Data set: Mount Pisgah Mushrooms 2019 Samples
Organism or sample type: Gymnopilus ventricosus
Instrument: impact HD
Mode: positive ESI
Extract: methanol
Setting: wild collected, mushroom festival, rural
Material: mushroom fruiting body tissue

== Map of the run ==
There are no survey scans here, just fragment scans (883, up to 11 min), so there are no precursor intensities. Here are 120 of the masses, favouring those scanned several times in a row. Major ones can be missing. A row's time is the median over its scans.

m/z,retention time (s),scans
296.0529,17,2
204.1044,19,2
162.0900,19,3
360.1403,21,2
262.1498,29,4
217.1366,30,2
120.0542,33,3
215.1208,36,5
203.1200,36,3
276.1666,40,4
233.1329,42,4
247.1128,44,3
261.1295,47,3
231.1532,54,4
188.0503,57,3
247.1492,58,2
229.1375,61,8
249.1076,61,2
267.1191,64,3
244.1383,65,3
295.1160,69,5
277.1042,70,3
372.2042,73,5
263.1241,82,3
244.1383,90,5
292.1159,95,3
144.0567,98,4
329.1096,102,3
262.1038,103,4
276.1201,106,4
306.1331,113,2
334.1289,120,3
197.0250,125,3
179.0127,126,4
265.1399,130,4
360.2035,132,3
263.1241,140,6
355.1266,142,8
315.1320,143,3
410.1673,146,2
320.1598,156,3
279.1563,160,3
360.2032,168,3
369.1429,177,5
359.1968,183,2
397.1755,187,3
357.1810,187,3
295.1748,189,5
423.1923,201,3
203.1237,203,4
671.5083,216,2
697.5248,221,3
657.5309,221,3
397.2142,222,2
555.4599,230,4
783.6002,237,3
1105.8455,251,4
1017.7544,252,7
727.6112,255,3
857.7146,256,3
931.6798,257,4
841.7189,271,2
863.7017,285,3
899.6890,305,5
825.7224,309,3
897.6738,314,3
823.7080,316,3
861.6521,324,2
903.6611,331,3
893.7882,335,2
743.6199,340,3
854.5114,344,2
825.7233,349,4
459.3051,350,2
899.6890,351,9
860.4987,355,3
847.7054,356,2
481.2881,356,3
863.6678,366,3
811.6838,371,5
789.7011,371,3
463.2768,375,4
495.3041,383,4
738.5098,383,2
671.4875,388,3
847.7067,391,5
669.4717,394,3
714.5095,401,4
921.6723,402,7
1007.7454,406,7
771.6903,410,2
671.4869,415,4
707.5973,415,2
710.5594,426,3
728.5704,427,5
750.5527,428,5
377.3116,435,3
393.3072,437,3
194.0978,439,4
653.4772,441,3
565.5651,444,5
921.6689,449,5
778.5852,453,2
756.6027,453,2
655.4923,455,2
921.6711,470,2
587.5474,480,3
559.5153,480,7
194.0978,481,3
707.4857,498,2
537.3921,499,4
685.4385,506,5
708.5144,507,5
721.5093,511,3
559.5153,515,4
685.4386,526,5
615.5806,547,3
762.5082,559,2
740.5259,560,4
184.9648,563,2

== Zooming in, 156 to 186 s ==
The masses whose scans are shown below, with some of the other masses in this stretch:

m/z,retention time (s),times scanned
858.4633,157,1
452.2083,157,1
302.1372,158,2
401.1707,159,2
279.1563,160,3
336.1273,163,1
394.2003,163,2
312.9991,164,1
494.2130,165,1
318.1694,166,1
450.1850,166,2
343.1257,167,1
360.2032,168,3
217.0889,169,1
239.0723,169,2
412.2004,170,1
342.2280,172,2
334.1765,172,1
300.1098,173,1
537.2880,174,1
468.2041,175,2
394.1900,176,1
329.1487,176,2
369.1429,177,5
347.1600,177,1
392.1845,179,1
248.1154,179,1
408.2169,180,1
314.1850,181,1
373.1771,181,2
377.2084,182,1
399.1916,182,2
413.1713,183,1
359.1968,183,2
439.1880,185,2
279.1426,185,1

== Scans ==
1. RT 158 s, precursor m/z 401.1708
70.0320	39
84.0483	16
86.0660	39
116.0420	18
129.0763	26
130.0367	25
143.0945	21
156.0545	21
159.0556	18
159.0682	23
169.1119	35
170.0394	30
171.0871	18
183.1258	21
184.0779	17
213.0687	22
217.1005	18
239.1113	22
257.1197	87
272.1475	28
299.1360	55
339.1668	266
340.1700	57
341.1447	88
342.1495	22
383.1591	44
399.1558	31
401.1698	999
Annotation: Neutral losses: H2O to 383.1591. Low-mass fragments fit 171.0871 C6H11N4O2+.

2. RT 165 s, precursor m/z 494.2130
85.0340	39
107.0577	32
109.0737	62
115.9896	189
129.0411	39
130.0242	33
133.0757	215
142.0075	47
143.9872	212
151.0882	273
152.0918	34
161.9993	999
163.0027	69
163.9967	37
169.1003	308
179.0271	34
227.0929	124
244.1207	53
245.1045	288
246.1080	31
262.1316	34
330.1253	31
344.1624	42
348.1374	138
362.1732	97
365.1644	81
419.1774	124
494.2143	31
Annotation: Low-mass fragments fit 169.1003 C13H13+, 133.0757 C8H9N2+.

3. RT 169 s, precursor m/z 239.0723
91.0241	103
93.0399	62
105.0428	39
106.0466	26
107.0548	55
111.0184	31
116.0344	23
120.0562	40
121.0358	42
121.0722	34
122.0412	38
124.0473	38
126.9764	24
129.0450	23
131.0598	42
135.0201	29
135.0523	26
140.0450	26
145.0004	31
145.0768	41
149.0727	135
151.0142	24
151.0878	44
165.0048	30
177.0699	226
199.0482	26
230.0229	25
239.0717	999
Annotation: Not annotated.

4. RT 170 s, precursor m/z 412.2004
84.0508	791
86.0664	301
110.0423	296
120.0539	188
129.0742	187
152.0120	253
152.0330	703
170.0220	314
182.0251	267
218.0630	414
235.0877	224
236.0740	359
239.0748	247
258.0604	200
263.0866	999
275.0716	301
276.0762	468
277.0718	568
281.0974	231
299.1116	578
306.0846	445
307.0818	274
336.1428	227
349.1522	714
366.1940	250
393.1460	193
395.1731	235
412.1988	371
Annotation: Neutral losses: NH3 to 395.1731, CH2O2 to 366.1940.

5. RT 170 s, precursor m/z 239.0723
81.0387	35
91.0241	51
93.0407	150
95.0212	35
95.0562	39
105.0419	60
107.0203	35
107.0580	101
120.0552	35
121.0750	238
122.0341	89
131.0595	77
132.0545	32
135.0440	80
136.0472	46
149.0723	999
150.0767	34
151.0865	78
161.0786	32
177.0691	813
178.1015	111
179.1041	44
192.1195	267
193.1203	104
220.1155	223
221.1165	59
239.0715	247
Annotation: Unassigned.

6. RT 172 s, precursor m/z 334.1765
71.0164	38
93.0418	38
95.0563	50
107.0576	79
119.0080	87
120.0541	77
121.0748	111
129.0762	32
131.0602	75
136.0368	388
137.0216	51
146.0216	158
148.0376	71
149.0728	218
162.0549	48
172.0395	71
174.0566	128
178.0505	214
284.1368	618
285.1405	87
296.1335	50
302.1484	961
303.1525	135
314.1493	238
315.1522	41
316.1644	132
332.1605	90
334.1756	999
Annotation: Neutral losses: H2O to 316.1644, CH4O to 302.1484. Low-mass fragments fit 131.0602 C8H7N2+.

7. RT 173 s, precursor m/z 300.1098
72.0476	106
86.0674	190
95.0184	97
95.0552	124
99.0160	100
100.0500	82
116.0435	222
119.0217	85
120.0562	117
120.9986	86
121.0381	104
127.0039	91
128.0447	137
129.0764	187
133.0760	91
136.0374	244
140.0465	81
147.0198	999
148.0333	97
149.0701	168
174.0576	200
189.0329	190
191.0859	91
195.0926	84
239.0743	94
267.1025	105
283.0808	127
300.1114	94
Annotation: Low-mass fragments fit 133.0760 C8H9N2+, 100.0500 C3H6N3O+. Ranked ion formulas (unconfirmed): C14H14N5O3+, score 0.46.

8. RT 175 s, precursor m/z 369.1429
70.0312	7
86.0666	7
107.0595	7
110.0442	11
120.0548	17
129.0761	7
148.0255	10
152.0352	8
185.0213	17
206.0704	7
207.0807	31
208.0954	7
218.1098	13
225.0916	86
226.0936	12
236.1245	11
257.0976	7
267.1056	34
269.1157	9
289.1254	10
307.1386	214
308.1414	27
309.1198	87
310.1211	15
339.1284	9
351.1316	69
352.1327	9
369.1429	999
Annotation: Neutral losses: H2O to 351.1316, C2H4O2 to 309.1198. Low-mass fragments fit 120.0548 C6H6N3+. Ranked ion formulas (unconfirmed): C18H22N2NaO5+, score 0.12.

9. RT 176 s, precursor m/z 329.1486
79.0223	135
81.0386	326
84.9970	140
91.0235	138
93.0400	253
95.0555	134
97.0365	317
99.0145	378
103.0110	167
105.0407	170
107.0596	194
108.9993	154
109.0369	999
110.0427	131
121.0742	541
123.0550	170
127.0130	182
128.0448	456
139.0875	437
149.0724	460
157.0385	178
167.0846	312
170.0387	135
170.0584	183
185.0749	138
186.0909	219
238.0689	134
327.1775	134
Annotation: Low-mass fragments fit 139.0875 C7H11N2O+, 107.0596 C6H7N2+.

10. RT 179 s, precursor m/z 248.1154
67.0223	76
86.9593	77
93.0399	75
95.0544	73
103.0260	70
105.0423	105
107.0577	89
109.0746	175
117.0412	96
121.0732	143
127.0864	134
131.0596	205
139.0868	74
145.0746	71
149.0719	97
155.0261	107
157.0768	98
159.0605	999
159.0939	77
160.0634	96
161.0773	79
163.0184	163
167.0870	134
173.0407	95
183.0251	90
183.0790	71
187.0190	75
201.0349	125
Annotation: Low-mass fragments fit 139.0868 C7H11N2O+, 131.0596 C8H7N2+.

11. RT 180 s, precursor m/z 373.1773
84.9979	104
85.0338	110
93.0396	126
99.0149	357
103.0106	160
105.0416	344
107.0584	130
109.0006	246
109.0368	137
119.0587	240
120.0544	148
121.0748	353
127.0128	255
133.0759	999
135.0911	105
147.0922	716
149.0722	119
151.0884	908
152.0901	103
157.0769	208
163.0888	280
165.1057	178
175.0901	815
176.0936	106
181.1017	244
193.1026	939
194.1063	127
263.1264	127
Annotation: Low-mass fragments fit 135.0911 C8H11N2+, 133.0759 C8H9N2+.

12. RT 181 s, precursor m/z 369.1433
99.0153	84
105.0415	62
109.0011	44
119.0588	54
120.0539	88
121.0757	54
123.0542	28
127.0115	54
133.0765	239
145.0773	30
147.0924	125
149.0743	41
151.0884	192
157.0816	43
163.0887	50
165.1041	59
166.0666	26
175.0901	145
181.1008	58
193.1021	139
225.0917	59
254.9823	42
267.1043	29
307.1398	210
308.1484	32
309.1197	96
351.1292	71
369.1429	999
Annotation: Low-mass fragments fit 133.0765 C8H9N2+, 121.0757 C7H9N2+.

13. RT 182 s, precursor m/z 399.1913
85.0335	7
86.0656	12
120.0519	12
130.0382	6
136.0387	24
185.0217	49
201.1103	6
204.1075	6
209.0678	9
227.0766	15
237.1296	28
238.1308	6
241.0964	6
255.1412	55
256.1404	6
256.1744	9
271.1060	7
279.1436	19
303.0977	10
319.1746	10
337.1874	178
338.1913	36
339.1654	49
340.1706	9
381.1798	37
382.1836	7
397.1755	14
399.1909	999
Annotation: Best ion formula, uncertain: C22H27N2O5+.

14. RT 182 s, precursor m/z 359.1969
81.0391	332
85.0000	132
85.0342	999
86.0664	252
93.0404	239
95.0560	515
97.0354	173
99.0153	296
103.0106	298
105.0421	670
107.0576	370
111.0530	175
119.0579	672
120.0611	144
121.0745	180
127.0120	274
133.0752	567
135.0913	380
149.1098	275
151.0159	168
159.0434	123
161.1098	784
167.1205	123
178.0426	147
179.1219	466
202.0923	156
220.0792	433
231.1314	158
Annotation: Best ion formula, uncertain: C20H27N2O4+. Some main peaks are unassigned, so the spectrum may be mixed.

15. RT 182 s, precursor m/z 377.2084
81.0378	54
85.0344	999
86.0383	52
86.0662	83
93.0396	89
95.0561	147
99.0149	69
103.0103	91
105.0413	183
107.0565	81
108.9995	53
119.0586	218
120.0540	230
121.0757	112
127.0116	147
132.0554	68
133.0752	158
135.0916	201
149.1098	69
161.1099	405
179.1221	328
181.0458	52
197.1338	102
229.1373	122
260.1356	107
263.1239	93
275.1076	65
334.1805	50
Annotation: Low-mass fragments fit 135.0916 C8H11N2+, 133.0752 C8H9N2+, 132.0554 C7H6N3+, 121.0757 C7H9N2+.

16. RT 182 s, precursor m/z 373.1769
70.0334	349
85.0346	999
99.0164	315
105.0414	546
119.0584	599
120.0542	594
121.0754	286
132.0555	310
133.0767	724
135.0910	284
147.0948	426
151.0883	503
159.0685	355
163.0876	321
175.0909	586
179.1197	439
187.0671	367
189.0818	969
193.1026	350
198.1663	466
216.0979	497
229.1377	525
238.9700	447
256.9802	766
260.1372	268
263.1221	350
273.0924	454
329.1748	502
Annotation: Best ion formula, uncertain: C20H25N2O5+. Some main peaks are unassigned, so the spectrum may be mixed.

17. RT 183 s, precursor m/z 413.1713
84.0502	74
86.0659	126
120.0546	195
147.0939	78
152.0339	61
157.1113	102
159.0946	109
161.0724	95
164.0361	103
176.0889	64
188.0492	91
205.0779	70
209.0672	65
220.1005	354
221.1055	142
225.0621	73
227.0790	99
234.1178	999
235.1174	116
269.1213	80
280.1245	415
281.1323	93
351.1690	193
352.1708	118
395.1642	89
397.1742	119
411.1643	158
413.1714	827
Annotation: Best ion formula, uncertain: C22H25N2O6+. This scan alone may not settle the call. Some main peaks are unassigned, so the spectrum may be mixed.

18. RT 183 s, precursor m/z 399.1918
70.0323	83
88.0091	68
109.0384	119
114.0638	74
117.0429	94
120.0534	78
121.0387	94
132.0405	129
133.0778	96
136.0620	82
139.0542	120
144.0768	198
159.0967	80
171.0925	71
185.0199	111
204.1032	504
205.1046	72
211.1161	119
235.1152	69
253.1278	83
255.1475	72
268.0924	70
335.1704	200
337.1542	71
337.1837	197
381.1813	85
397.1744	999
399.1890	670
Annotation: C22H27N2O5+; most likely C22H26N2O5 as [M+H]+. No structure assigned.

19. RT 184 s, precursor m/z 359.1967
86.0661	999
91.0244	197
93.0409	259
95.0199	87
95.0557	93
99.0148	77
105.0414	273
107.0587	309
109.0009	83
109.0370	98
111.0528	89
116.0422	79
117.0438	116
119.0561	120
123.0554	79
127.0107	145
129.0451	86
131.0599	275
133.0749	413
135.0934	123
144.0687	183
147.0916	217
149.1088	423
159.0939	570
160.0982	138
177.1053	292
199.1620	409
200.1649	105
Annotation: Low-mass fragments fit 147.0916 C9H11N2+, 131.0599 C8H7N2+, 129.0451 C8H5N2+, 123.0554 C6H7N2O+.

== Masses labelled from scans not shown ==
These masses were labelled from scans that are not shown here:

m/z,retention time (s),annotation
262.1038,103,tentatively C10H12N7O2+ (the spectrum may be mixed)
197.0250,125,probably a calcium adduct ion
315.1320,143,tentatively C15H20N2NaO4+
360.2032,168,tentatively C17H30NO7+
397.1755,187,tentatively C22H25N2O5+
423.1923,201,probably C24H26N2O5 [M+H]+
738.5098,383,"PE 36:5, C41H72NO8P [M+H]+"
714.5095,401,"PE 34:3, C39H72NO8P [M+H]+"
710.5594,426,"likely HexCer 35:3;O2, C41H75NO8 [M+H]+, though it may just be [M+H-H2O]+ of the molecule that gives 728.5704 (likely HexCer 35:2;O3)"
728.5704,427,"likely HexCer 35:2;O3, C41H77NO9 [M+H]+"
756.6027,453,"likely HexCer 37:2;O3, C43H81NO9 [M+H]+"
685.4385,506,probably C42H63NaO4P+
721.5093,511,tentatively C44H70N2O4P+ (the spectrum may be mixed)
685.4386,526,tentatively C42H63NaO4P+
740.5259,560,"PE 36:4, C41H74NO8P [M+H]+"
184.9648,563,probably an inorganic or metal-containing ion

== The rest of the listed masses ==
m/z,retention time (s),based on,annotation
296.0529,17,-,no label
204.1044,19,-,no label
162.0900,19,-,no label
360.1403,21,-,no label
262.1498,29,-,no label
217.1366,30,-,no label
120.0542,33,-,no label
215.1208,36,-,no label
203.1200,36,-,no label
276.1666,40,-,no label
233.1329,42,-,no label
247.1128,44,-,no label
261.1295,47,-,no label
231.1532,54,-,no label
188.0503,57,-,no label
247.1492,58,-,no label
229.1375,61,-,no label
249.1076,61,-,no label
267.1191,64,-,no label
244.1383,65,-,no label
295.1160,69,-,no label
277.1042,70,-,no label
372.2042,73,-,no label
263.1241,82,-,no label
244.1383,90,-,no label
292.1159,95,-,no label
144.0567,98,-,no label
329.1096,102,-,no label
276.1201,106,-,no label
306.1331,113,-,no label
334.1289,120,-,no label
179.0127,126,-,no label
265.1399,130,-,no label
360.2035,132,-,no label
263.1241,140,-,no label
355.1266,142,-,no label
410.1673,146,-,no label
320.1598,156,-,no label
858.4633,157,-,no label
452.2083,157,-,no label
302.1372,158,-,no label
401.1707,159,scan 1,no label
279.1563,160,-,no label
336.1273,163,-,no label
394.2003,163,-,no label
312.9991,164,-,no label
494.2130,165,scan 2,no label
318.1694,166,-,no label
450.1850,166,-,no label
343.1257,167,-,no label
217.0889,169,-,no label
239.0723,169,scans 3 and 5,no label
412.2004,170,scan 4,no label
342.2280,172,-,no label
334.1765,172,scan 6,no label
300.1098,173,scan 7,no label
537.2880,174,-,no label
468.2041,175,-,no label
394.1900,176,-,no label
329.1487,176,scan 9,no label
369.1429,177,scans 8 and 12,no label
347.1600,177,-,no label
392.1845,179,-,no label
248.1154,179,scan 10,no label
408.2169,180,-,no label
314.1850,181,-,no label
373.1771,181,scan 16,tentatively C20H25N2O5+ (the spectrum may be mixed)
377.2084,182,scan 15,no label
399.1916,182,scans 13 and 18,probably C22H26N2O5 [M+H]+
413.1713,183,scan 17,tentatively C22H25N2O6+ (the spectrum may be mixed)
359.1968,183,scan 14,tentatively C20H27N2O4+ (the spectrum may be mixed)
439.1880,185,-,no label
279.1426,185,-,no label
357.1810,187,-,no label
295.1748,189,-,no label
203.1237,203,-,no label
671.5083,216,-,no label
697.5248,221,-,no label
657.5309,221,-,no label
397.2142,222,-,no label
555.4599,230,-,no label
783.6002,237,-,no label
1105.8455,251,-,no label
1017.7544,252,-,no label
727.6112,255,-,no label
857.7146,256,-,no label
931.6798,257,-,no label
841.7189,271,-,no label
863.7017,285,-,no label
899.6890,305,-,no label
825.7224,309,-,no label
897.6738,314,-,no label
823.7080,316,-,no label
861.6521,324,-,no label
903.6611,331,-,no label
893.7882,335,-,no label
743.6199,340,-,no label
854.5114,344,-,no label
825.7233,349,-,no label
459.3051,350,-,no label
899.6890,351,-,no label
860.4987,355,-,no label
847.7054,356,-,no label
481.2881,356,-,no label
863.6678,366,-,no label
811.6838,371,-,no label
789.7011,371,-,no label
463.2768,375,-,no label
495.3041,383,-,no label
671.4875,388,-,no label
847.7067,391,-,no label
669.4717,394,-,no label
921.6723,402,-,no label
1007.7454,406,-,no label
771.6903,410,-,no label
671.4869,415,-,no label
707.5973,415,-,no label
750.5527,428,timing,probably [M+Na]+ of the molecule that gives 728.5704 (likely HexCer 35:2;O3)
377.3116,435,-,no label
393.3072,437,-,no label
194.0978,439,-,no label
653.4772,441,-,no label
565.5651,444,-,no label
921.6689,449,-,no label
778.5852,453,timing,probably [M+Na]+ of the molecule that gives 756.6027 (likely HexCer 37:2;O3)
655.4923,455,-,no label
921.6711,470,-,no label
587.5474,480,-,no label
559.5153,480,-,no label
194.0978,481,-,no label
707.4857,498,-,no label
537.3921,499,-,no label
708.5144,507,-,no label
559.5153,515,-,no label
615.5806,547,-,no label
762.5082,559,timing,probably [M+Na]+ of the molecule that gives 740.5259 (PE 36:4)

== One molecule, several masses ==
- At 427 s, 2 masses probably come from one molecule, likely HexCer 35:2;O3 (C41H77NO9): 728.5704 [M+H]+ and 750.5527 [M+Na]+.
- At 453 s, 2 masses probably come from one molecule, likely HexCer 37:2;O3 (C43H81NO9): 756.6027 [M+H]+ and 778.5852 [M+Na]+.
- At 560 s, 2 masses probably come from one molecule, PE 36:4 (C41H74NO8P): 740.5259 [M+H]+ and 762.5082 [M+Na]+.